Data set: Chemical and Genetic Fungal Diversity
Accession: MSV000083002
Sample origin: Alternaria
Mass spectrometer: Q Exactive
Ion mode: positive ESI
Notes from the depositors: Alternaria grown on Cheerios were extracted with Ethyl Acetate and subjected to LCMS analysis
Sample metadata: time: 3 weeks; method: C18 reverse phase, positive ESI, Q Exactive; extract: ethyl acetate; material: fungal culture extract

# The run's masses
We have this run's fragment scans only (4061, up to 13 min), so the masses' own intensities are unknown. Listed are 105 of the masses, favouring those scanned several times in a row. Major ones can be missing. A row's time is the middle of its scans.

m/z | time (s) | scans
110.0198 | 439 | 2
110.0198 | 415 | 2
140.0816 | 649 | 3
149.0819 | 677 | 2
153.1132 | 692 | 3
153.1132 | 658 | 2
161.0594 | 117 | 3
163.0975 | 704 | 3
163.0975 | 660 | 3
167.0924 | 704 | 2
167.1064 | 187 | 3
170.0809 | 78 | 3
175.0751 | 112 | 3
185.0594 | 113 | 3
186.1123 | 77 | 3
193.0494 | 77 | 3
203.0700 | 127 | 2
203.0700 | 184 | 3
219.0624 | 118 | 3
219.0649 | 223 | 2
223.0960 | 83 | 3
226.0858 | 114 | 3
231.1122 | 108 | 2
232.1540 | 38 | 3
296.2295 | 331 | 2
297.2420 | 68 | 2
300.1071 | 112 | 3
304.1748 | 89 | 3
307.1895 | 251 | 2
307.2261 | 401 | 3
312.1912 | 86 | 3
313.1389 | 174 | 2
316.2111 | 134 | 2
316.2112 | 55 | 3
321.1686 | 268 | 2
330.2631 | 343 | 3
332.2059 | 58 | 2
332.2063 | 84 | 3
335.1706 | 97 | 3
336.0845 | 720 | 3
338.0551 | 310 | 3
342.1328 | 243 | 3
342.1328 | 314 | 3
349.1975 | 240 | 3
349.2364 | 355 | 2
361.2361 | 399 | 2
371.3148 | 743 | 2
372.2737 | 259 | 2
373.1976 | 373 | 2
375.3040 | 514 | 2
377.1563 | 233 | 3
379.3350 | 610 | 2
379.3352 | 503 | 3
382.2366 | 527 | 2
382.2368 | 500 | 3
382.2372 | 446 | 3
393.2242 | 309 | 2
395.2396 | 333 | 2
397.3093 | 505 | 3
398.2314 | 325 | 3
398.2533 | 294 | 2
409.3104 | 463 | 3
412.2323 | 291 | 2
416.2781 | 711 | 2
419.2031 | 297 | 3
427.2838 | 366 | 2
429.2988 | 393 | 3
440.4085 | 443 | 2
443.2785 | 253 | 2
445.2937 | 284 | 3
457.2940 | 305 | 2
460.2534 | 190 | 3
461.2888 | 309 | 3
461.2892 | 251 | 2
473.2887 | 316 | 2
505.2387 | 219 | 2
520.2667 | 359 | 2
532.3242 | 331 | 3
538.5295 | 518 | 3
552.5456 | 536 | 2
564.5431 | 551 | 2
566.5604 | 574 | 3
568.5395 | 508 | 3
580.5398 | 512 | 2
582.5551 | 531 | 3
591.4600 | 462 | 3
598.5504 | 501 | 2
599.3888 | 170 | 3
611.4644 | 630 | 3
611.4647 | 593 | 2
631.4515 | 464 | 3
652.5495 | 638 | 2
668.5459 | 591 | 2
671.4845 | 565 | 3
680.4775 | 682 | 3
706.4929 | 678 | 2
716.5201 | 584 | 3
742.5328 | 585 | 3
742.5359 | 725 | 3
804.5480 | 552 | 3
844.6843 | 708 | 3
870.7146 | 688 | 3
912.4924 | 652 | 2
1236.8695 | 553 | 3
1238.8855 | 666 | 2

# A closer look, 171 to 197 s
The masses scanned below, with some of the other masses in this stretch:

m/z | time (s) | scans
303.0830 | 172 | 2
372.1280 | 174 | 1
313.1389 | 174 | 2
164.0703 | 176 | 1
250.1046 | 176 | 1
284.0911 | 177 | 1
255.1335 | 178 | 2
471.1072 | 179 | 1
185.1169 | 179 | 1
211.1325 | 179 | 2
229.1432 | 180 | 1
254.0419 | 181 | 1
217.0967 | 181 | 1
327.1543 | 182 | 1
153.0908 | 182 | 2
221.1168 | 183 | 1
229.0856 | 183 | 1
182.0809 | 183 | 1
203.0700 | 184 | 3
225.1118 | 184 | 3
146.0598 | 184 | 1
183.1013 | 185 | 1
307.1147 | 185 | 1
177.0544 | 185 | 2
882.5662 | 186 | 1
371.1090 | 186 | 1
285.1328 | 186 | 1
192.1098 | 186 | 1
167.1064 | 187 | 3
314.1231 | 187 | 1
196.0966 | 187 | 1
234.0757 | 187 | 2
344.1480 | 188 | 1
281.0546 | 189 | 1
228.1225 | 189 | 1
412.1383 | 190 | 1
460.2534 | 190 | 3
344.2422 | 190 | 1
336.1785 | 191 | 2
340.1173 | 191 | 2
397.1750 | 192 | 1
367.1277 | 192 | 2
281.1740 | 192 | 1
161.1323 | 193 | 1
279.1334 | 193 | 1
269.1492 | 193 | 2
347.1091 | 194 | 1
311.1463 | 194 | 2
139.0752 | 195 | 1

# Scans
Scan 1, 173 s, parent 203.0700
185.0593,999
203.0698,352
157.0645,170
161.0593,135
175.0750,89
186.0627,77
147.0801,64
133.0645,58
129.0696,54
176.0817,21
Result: Assigned ions: 185.0593 C12H9O2+, 161.0593 C10H9O2+, 157.0645 C11H9O+. Composition C12H11O3+; not identified further.

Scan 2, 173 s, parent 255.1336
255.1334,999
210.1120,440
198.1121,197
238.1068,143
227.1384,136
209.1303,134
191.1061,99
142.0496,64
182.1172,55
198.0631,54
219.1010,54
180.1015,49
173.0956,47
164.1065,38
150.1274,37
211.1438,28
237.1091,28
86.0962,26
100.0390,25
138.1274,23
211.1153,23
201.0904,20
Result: Fragment formulas: 238.1068 C12H16NO4+, 227.1384 C11H19N2O3+, 210.1120 C11H16NO3+, 198.1121 C10H16NO3+, 182.1172 C10H16NO2+, 142.0496 C6H8NO3+. Composition C12H19N2O4+; not identified further.

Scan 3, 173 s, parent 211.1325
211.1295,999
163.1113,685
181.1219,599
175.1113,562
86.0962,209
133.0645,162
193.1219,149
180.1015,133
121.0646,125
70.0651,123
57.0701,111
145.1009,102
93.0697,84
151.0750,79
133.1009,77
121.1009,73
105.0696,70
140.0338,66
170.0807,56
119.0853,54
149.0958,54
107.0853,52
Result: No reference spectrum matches. No confident formula. Neutral losses: H2O to 193.1219, CH2O to 181.1219, 2 H2O to 175.1113. Low-mass fragments fit 163.1113 C11H15O+, 145.1009 C11H13+, 121.0646 C8H9O+, 86.0962 C5H12N+, 57.0701 C4H9+. Commonly read as 86.0962 (leucine or isoleucine immonium), though other structures fit.

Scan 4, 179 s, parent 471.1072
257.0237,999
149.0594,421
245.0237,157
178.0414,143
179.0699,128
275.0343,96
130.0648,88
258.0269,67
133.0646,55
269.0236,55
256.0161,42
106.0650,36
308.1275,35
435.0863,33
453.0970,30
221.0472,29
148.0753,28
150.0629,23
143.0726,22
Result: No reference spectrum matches. Tentative formulas, best first: C21H25Cl2N2O6+, score 0.31. Low-mass fragments fit 130.0648 C9H8N+.

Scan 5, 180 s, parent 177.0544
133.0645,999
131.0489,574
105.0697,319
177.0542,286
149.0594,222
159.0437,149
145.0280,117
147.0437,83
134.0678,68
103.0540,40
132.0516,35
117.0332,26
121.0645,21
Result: Fragments: 133.0645 C9H9O+, 131.0489 C9H7O+. Composition C10H9O3+; not identified further.

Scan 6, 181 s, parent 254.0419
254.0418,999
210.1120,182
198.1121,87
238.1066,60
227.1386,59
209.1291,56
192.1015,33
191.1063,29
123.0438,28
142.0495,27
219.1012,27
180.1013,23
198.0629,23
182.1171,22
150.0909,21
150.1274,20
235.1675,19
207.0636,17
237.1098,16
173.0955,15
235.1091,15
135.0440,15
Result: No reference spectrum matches. No confident formula. Low-mass fragments fit 142.0495 C6H8NO3+, 123.0438 C7H7O2+.

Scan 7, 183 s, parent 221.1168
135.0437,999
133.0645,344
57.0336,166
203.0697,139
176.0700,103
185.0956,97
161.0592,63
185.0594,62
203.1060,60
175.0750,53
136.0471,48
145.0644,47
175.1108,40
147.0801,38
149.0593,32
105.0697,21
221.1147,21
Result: Fragment formulas: 135.0437 C8H7O2+, 133.0645 C9H9O+, 57.0336 C3H5O+. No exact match. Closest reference: Knemolic acid B, O=C(O)c1c(O)cccc1CCCCCCc1ccc2c(c1)OCO2 ([M+H-H2O]+ 325.1434), shifted by -104.0262 (-C7H4O). That gives C13H17O3+. The scaffold is a hypothesis.

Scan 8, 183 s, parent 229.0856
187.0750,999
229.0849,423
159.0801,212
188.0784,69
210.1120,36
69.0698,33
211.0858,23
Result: Fragments: 187.0750 C12H11O2+, 159.0801 C11H11O+. Composition C14H13O3+; not identified further. Possibly formed in the source.

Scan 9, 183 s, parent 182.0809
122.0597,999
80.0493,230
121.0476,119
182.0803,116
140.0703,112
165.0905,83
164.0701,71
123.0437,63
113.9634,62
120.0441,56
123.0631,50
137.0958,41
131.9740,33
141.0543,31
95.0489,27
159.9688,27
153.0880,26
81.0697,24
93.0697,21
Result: Assigned ions: 122.0597 C7H8NO+, 80.0493 C5H6N+. Ion C9H12NO3+, likely [M+H]+ of C9H11NO3; structure open.

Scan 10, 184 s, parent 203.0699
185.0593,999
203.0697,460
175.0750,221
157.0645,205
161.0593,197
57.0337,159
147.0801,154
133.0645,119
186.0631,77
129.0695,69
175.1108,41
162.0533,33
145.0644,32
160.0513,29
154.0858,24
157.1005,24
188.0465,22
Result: Assigned ions: 185.0593 C12H9O2+, 175.0750 C11H11O2+, 157.0645 C11H9O+. Composition C12H11O3+; not identified further.

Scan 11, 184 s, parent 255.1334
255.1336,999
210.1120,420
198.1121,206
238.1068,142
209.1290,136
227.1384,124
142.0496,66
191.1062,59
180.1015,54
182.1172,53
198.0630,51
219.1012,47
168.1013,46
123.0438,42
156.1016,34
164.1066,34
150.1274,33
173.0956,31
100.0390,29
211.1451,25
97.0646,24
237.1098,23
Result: Peaks explained: 238.1068 C12H16NO4+, 227.1384 C11H19N2O3+, 210.1120 C11H16NO3+, 209.1290 C11H17N2O2+, 198.1121 C10H16NO3+, 142.0496 C6H8NO3+. Composition C12H19N2O4+; not identified further.

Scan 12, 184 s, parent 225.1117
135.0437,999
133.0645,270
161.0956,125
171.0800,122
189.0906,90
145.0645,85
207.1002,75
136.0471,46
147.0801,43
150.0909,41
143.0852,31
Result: Assigned product ions: 171.0800 C12H11O+, 161.0956 C11H13O+, 135.0437 C8H7O2+, 133.0645 C9H9O+. Ion C12H17O4+, likely [M+H]+ of C12H16O4; structure open.
Structure candidates for C12H16O4 [M+H]+, most likely first:
1-(1,3-Dihydro-4-hydroxy-1-isobenzofuran, CC(O)C(O)CC1OCc2c(O)cccc21 (31%)
Vaccinol L, CC(O)C(O)CCc1cccc(O)c1C=O (12%)
Xylarinol B, CC(O)C1CC(O)c2cccc(O)c2CO1 (6%)
not listed (51%)

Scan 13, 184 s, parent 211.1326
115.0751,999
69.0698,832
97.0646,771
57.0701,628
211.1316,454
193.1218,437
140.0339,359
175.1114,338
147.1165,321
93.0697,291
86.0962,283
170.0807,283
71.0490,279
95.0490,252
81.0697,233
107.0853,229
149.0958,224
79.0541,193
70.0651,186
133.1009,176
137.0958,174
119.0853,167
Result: Precursor ion composition C12H19O3+; no structure assigned.

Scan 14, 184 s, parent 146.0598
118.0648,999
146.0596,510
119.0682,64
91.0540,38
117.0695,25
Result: Composition C9H8NO+; not identified further.

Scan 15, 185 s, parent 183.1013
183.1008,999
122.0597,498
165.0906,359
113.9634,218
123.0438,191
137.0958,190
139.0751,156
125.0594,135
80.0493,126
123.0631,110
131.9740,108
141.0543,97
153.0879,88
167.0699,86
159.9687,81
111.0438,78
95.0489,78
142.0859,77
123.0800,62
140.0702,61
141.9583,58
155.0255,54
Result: Fragments: 165.0906 C10H13O2+, 123.0438 C7H7O2+. Ion C10H15O3+, likely [M+H]+ of C10H14O3; structure open.

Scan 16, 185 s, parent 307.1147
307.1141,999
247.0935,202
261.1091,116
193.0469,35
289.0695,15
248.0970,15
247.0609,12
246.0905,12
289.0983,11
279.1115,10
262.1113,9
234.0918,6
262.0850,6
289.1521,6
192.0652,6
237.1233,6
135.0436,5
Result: Assigned product ions: 261.1091 C13H18NaO4+, 247.0935 C12H16NaO4+, 193.0469 C8H10NaO4+. Ion C14H20NaO6+, likely [M+Na]+ of C14H20O6; structure open.

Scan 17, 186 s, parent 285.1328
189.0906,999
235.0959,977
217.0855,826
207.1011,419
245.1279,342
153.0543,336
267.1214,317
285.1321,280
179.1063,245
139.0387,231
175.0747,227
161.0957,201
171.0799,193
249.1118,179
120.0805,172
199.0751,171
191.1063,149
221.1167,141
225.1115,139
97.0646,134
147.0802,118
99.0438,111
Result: Appears at about the same time as scan 16, and the two masses fit one molecule, C14H20O6, as [M+Na]+ there and [M+H]+ here. So this ion is probably C14H21O6+.

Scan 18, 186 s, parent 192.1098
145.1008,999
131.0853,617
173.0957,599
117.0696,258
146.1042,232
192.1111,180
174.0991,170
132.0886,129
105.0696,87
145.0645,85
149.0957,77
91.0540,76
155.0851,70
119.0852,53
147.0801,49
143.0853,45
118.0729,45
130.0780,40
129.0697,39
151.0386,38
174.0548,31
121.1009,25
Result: Composition C12H15O2+; not identified further. What was isolated is the M+1 isotope of that ion.

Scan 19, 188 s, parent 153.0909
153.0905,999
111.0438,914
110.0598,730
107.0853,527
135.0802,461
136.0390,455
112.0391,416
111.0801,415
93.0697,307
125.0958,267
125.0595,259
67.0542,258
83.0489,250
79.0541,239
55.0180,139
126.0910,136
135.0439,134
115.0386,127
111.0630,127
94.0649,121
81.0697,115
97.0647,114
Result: Fragments: 135.0802 C9H11O+, 125.0958 C8H13O+, 111.0801 C7H11O+, 111.0438 C6H7O2+, 107.0853 C8H11+, 93.0697 C7H9+. Composition C9H13O2+; not identified further.

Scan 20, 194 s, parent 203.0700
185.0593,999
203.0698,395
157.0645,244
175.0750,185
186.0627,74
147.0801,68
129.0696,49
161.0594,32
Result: Peaks explained: 185.0593 C12H9O2+, 175.0750 C11H11O2+, 157.0645 C11H9O+, 147.0801 C10H11O+. Composition C12H11O3+; not identified further. Possibly formed in the source.

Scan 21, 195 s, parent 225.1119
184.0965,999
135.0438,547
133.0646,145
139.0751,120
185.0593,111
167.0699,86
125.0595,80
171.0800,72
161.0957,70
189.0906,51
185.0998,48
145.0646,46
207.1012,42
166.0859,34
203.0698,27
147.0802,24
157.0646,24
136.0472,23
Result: Peaks explained: 139.0751 C8H11O2+, 135.0438 C8H7O2+, 133.0646 C9H9O+. Ion C12H17O4+, likely [M+H]+ of C12H16O4; structure open. Much of the strong signal is not assigned to this ion.

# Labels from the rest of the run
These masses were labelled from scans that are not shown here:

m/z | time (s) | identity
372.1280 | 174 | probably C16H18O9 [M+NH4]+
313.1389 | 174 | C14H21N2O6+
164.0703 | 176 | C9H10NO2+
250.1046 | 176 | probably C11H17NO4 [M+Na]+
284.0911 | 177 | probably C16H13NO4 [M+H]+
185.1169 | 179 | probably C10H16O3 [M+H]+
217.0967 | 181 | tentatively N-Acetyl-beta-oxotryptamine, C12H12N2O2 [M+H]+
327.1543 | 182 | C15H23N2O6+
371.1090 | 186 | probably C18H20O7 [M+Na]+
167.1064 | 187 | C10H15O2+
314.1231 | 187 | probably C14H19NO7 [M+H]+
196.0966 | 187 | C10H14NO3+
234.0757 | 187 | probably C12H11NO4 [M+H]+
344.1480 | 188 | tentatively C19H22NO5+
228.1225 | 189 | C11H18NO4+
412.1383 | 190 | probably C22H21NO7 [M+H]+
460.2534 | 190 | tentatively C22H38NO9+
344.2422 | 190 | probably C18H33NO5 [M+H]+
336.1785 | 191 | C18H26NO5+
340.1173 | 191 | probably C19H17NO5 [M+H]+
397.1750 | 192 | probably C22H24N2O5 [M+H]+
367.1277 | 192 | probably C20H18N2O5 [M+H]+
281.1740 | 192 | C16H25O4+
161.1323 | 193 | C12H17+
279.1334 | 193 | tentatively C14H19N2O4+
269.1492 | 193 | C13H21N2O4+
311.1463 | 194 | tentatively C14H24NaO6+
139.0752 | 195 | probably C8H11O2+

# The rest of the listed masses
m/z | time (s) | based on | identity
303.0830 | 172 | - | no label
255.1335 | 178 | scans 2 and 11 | C12H19N2O4+
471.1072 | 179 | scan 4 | no label
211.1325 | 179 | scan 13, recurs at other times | C12H19O3+ (perhaps background, or a peak's tail)
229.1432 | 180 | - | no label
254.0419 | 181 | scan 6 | no label
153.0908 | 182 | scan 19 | C9H13O2+
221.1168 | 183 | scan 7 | C13H17O3+
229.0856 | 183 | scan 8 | C14H13O3+
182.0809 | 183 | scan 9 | probably C9H11NO3 [M+H]+
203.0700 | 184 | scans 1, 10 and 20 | C12H11O3+
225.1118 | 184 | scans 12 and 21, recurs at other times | probably C12H16O4 [M+H]+ (perhaps background, or a peak's tail)
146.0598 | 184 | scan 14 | C9H8NO+
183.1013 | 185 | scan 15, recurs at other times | probably C10H14O3 [M+H]+ (perhaps background, or a peak's tail)
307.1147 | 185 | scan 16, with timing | probably [M+Na]+ of the molecule that gives 285.1328 (C14H20O6)
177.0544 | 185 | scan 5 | C10H9O3+
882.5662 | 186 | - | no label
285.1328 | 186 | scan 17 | probably C14H20O6 [M+H]+
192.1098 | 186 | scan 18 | perhaps an isotope peak of C12H15O2+
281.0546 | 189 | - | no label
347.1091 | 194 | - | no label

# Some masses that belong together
- At 186 s, 2 masses probably come from one molecule, C14H20O6: 285.1328 [M+H]+ and 307.1147 [M+Na]+.